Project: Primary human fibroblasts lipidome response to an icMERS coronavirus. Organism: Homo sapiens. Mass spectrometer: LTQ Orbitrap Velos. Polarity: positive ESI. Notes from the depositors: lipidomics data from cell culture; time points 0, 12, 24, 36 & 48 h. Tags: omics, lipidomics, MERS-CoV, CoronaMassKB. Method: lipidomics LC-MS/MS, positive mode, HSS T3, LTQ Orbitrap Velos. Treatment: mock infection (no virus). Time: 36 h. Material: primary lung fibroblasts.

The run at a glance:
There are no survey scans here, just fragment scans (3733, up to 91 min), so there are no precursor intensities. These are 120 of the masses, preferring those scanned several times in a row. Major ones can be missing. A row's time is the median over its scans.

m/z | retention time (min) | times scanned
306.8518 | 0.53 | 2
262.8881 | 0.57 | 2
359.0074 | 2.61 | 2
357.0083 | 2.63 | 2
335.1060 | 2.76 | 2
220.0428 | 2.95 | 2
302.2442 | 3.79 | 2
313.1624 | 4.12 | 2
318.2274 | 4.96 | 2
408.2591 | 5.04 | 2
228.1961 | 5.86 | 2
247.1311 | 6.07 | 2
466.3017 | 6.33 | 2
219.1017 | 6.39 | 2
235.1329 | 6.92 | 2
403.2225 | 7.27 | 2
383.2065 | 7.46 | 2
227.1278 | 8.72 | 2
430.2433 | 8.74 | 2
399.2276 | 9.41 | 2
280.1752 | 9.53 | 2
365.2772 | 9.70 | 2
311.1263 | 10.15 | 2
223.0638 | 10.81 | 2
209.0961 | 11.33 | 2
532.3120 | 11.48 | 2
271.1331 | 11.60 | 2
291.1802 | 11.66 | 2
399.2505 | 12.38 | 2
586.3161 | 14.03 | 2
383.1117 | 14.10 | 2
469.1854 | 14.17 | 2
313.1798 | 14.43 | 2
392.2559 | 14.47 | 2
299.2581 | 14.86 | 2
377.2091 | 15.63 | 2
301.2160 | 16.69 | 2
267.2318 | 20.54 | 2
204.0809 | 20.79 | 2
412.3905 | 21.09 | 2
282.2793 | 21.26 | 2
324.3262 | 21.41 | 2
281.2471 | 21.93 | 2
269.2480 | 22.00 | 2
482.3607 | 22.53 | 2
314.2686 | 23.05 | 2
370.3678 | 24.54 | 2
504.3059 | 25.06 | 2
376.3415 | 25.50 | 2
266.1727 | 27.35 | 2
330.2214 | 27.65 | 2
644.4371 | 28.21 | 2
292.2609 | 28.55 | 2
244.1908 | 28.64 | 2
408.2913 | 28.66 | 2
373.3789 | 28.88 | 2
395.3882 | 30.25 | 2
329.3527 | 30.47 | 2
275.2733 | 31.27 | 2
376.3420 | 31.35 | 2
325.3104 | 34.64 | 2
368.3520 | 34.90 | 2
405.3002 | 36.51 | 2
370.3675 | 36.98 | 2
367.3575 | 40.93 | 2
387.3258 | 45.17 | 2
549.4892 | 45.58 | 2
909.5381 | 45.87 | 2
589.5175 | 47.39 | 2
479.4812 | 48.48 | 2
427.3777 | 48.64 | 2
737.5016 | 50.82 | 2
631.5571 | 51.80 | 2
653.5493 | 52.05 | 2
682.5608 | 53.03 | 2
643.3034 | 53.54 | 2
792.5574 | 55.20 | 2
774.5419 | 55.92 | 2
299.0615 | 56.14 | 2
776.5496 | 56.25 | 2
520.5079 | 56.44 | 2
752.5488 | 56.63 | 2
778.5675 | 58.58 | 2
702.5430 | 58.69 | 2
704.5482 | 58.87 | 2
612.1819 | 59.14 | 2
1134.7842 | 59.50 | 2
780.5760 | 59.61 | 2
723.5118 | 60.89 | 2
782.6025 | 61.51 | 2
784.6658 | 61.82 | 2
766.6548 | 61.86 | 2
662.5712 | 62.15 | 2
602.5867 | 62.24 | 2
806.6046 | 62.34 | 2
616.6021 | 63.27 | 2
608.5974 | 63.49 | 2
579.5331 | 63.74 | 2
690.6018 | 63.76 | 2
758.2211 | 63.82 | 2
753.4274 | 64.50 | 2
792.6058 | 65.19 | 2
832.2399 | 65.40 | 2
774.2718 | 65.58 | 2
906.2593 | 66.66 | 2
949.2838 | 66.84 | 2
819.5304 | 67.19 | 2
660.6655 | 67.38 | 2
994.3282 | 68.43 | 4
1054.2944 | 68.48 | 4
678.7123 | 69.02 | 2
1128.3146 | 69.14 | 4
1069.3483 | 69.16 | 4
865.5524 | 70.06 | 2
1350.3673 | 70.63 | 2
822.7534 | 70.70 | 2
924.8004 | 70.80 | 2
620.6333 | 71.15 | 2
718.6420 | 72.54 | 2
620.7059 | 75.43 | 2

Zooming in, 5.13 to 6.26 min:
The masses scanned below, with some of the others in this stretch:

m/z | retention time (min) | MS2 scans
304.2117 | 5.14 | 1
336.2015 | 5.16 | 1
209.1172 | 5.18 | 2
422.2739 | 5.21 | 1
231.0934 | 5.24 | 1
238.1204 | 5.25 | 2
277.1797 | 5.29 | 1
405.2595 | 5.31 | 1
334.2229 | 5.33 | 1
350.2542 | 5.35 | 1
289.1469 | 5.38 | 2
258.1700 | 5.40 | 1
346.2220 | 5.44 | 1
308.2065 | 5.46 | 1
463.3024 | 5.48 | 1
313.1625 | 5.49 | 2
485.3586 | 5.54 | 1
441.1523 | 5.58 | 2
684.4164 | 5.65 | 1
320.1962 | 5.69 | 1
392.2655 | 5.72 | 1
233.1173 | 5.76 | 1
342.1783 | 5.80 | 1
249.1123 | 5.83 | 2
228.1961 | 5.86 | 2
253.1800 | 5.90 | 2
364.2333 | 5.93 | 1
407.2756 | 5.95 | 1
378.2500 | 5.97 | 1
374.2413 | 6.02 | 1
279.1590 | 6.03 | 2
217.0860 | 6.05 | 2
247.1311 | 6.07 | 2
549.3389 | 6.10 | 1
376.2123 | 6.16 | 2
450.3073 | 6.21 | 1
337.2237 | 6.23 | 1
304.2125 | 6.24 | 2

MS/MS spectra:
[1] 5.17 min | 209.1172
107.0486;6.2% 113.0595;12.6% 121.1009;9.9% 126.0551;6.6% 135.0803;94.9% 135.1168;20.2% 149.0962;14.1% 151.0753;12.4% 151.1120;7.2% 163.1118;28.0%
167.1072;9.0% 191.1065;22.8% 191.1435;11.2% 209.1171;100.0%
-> Composition C12H17O3+; not identified further.
Peak assignments:
107.0486 C7H7O+
113.0595 C6H9O2+ (C6H8O lost)
121.1009 C9H13+ (C3H4O3 lost)
135.0803 C9H11O+ (C3H6O2 lost)
135.1168 C10H15+ (C2H2O3 lost)
149.0962 C10H13O+ (C2H4O2 lost)
151.0753 C9H11O2+ (C3H6O lost)
151.1120 C10H15O+ (C2H2O2 lost)
163.1118 C11H15O+ (CH2O2 lost)
167.1072 C10H15O2+ (C2H2O lost)
191.1065 C12H15O2+ (H2O lost)
209.1171 precursor

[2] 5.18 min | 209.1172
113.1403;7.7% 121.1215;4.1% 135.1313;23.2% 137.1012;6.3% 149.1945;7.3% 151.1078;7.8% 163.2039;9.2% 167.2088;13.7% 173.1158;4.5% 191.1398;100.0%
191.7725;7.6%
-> Composition C12H17O3+; not identified further. This scan alone may not settle the call. Much of the strong signal is not assigned to this ion.

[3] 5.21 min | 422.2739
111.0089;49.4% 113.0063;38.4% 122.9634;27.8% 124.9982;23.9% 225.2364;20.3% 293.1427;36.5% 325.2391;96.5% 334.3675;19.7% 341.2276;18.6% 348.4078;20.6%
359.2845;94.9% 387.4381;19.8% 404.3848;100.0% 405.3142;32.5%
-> Unknown.

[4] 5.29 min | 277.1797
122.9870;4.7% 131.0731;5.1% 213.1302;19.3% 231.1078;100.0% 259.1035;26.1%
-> Composition C17H25O3+; not identified further. This scan alone may not settle the call. Much of the strong signal is not assigned to this ion.

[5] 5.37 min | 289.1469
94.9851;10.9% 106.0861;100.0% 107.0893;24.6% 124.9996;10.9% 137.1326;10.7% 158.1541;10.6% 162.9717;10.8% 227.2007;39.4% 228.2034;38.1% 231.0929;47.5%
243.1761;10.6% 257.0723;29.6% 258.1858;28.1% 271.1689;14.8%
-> Low-mass fragments fit 137.1326 C10H17+, 106.0861 C4H12NO2+.

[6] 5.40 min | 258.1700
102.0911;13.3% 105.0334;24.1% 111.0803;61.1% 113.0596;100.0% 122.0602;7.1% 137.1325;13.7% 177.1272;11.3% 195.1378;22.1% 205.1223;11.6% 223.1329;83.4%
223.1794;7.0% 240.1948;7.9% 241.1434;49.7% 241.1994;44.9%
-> Composition C13H24NO4+; not identified further.
Peak assignments:
105.0334 C7H5O+
111.0803 C7H11O+
113.0596 C6H9O2+
137.1325 C10H17+
177.1272 C12H17O+
195.1378 C12H19O2+ (CH5NO2 lost)
205.1223 C13H17O2+ (2 H2O + NH3 lost)
223.1329 C13H19O3+ (H2O + NH3 lost)
241.1434 C13H21O4+ (NH3 lost)

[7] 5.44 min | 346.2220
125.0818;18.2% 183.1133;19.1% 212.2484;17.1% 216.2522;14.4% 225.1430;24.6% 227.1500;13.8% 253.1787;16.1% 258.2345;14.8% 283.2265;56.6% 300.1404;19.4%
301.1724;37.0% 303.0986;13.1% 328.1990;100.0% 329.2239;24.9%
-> Low-mass fragments fit 125.0818 C5H9N4+.

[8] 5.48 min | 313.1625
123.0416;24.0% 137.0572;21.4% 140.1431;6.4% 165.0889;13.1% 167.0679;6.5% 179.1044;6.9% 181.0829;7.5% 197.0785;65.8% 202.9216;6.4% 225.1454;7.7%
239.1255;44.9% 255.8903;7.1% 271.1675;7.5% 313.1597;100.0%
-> Low-mass fragments fit 140.1431 C9H18N+.

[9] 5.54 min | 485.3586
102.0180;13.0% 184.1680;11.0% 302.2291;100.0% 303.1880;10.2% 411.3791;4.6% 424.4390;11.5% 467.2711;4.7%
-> Composition C26H49N2O6+; not identified further. This scan alone may not settle the call. Much of the strong signal is not assigned to this ion.

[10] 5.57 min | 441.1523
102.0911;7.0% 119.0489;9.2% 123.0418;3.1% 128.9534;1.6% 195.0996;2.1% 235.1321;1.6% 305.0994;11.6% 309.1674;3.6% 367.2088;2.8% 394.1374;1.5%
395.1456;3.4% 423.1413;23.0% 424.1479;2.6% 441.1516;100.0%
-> Ion C22H26NaO8+, likely [M+Na]+ of C22H26O8; structure open.
Peak assignments:
119.0489 C8H7O+
123.0418 C5H8NaO2+
195.0996 C9H16NaO3+
235.1321 C14H19O3+
305.0994 C14H18NaO6+
395.1456 C21H24NaO6+ (CH2O2 lost)
423.1413 C22H24NaO7+ (H2O lost)
424.1479 C22H25NaO7+•
441.1516 precursor
Chance of each structure for C22H26O8 [M+Na]+:
Cc1ccc(C(=O)OCC(O)C(O)C(O)C(O)COC(=O)c2ccc(C)cc2)cc1 (in silico), p=13%
O=C(Cc1ccccc1)OCC(O)C(O)C(O)C(O)COC(=O)Cc1ccccc1, p=3%
other, p=84%

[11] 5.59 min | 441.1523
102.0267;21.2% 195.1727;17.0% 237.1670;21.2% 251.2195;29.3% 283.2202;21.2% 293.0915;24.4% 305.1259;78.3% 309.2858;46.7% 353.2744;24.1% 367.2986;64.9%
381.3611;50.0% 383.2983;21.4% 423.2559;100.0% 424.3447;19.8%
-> Best ion formula, uncertain: C22H26NaO8+. This scan alone may not settle the call. Much of the strong signal is not assigned to this ion.

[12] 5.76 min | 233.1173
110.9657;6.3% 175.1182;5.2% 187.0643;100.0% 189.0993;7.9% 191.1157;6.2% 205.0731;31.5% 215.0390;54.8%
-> Composition C14H17O3+; not identified further. This scan alone may not settle the call. Much of the strong signal is not assigned to this ion.

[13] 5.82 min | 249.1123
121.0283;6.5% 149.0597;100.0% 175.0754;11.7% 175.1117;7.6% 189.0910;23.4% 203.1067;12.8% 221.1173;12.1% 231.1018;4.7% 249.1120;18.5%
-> Composition C14H17O4+; not identified further.
Peak assignments:
121.0283 C7H5O2+
149.0597 C9H9O2+
175.0754 C11H11O2+ (C3H6O2 lost)
175.1117 C12H15O+ (C2H2O3 lost)
189.0910 C12H13O2+ (C2H4O2 lost)
203.1067 C13H15O2+ (CH2O2 lost)
221.1173 C13H17O3+ (CO lost)
231.1018 C14H15O3+ (H2O lost)
249.1120 precursor

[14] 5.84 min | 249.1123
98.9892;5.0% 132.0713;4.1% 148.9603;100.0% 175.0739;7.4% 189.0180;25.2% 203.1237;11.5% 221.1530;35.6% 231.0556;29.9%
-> Composition C14H17O4+; not identified further. This scan alone may not settle the call. Much of the strong signal is not assigned to this ion.

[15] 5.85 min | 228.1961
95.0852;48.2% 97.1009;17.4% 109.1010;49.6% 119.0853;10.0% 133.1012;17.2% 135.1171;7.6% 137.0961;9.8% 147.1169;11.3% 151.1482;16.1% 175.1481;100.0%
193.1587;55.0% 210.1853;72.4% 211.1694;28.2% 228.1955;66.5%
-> Composition C13H26NO2+; not identified further. Likely class: Fatty Acyls.
Peak assignments:
95.0852 C7H11+
97.1009 C7H13+
109.1010 C8H13+
119.0853 C9H11+
133.1012 C10H13+
135.1171 C10H15+
147.1169 C11H15+
151.1482 C11H19+ (C2H7NO2 lost)
175.1481 C13H19+ (2 H2O + NH3 lost)
193.1587 C13H21O+ (H2O + NH3 lost)
210.1853 C13H24NO+ (H2O lost)
211.1694 C13H23O2+ (NH3 lost)
228.1955 precursor

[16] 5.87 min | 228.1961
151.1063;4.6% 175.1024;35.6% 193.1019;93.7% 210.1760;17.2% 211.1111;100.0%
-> Best ion formula, uncertain: C13H26NO2+. This scan alone may not settle the call. Much of the strong signal is not assigned to this ion.

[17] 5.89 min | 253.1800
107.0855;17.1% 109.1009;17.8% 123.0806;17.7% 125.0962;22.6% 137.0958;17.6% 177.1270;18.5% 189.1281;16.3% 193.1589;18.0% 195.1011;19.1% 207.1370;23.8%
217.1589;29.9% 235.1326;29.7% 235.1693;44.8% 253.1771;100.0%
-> Precursor loses H2O to 235.1693, 2 H2O to 217.1589, C2H4O2 to 193.1589. Low-mass fragments fit 137.0958 C9H13O+, 125.0962 C8H13O+, 123.0806 C8H11O+, 109.1009 C8H13+, 107.0855 C8H11+.

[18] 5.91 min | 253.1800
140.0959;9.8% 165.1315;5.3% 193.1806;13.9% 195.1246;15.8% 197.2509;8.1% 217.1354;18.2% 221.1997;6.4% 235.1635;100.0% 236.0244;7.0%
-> Composition C15H25O3+; not identified further. This scan alone may not settle the call. Much of the strong signal is not assigned to this ion.

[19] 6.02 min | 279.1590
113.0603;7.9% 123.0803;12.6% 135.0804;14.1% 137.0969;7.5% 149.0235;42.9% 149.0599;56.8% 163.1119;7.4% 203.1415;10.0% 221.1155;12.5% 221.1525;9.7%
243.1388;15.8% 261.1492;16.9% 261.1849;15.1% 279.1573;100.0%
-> Ion C16H23O4+, likely [M+H]+ of C16H22O4; structure open. Likely class: Benzene and substituted derivatives.
Peak assignments:
113.0603 C6H9O2+
123.0803 C8H11O+
135.0804 C9H11O+
137.0969 C9H13O+
149.0235 C8H5O3+
149.0599 C9H9O2+
163.1119 C11H15O+
243.1388 C16H19O2+ (2 H2O lost)
261.1492 C16H21O3+ (H2O lost)
279.1573 precursor

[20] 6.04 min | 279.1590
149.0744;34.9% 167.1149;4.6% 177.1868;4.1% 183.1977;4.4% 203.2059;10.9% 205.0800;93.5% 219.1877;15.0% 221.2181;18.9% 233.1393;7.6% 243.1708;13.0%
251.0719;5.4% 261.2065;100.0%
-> Composition C16H23O4+; not identified further. This scan alone may not settle the call. Much of the strong signal is not assigned to this ion.

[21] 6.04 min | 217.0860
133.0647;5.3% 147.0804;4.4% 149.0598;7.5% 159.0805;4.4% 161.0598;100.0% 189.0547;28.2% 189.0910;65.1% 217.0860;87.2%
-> Composition C13H13O3+; not identified further.
Peak assignments:
133.0647 C9H9O+ (C4H4O2 lost)
147.0804 C10H11O+ (C3H2O2 lost)
149.0598 C9H9O2+ (C4H4O lost)
159.0805 C11H11O+ (C2H2O2 lost)
161.0598 C10H9O2+ (C3H4O lost)
189.0547 C11H9O3+ (C2H4 lost)
189.0910 C12H13O2+ (CO lost)
217.0860 precursor

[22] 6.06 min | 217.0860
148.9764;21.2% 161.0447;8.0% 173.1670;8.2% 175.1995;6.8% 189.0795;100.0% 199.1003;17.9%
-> Composition C13H13O3+; not identified further. This scan alone may not settle the call. Much of the strong signal is not assigned to this ion.

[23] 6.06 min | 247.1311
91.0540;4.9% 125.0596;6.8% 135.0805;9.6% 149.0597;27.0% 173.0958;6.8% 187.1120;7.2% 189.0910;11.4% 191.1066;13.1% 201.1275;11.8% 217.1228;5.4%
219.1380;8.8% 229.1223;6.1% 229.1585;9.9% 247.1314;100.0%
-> Best ion formula, uncertain: C15H19O3+.
Peak assignments:
91.0540 C7H7+
125.0596 C7H9O2+
135.0805 C9H11O+
149.0597 C9H9O2+ (C6H10O lost)
173.0958 C12H13O+ (C3H6O2 lost)
187.1120 C13H15O+ (C2H4O2 lost)
189.0910 C12H13O2+ (C3H6O lost)
191.1066 C12H15O2+ (C3H4O lost)
201.1275 C14H17O+ (CH2O2 lost)
217.1228 C14H17O2+ (CH2O lost)
219.1380 C14H19O2+ (CO lost)
229.1223 C15H17O2+ (H2O lost)
247.1314 precursor

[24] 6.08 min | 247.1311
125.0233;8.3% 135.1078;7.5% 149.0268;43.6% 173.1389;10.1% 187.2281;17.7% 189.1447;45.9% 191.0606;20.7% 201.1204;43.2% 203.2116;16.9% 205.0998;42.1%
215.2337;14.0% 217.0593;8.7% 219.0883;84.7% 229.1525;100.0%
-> Low-mass fragments fit 173.1389 C7H17N4O+, 125.0233 C6H5O3+.

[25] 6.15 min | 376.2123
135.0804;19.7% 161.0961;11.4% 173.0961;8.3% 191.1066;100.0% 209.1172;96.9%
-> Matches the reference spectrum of Bisphenol A (2,3-dihydroxypropyl) glycidyl ether. Formula C21H26O5, ion [M+NH4]+, structure C(Oc1ccc(C(C)(C)c2ccc(OCC3CO3)cc2)cc1)C(O)CO.
Peak assignments:
135.0804 C9H11O+
161.0961 C11H13O+
173.0961 C12H13O+
191.1066 C12H15O2+
209.1172 C12H17O3+

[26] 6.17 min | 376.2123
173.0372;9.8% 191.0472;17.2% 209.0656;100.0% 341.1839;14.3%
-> Composition C21H30NO5+; not identified further. This scan alone may not settle the call. Much of the strong signal is not assigned to this ion.

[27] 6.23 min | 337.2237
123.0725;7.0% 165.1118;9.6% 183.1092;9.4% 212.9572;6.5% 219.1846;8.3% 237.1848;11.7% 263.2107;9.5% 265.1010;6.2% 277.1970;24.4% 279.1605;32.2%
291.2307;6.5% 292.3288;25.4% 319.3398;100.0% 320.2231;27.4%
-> Best ion formula, uncertain: C17H29N4O3+. This scan alone may not settle the call. Much of the strong signal is not assigned to this ion.

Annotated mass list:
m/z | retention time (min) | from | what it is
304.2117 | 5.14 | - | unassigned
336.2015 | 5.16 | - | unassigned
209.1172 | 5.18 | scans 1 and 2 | C12H17O3+
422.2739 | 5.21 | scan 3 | unassigned
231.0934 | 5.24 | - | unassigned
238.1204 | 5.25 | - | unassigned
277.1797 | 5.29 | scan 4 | probably C17H25O3+ (the spectrum may be mixed)
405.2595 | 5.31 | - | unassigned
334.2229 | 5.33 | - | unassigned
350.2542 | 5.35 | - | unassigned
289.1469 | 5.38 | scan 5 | unassigned
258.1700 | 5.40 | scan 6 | C13H24NO4+
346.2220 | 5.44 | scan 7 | unassigned
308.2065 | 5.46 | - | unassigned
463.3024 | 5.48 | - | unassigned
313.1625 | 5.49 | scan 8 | unassigned
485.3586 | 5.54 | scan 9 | probably C26H49N2O6+ (the spectrum may be mixed)
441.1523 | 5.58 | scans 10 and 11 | probably C22H26O8 [M+Na]+
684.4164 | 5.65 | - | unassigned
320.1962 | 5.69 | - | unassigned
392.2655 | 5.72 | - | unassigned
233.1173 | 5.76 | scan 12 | probably C14H17O3+ (the spectrum may be mixed)
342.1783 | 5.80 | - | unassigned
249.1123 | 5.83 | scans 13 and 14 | C14H17O4+
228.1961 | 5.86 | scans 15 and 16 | C13H26NO2+
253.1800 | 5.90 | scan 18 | probably C15H25O3+ (the spectrum may be mixed)
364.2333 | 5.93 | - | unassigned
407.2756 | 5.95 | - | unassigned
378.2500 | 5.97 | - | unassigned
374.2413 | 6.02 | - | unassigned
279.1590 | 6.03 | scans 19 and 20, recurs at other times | probably C16H22O4 [M+H]+ (perhaps background, or a peak's tail)
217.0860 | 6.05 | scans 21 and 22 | C13H13O3+
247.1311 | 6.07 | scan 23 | tentatively C15H19O3+
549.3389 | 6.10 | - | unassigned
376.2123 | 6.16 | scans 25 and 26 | putatively Bisphenol A (2,3-dihydroxypropyl) glycidyl ether, C21H26O5 [M+NH4]+, usually a lab contaminant
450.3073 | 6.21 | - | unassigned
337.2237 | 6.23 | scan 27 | tentatively C17H29N4O3+ (the spectrum may be mixed)
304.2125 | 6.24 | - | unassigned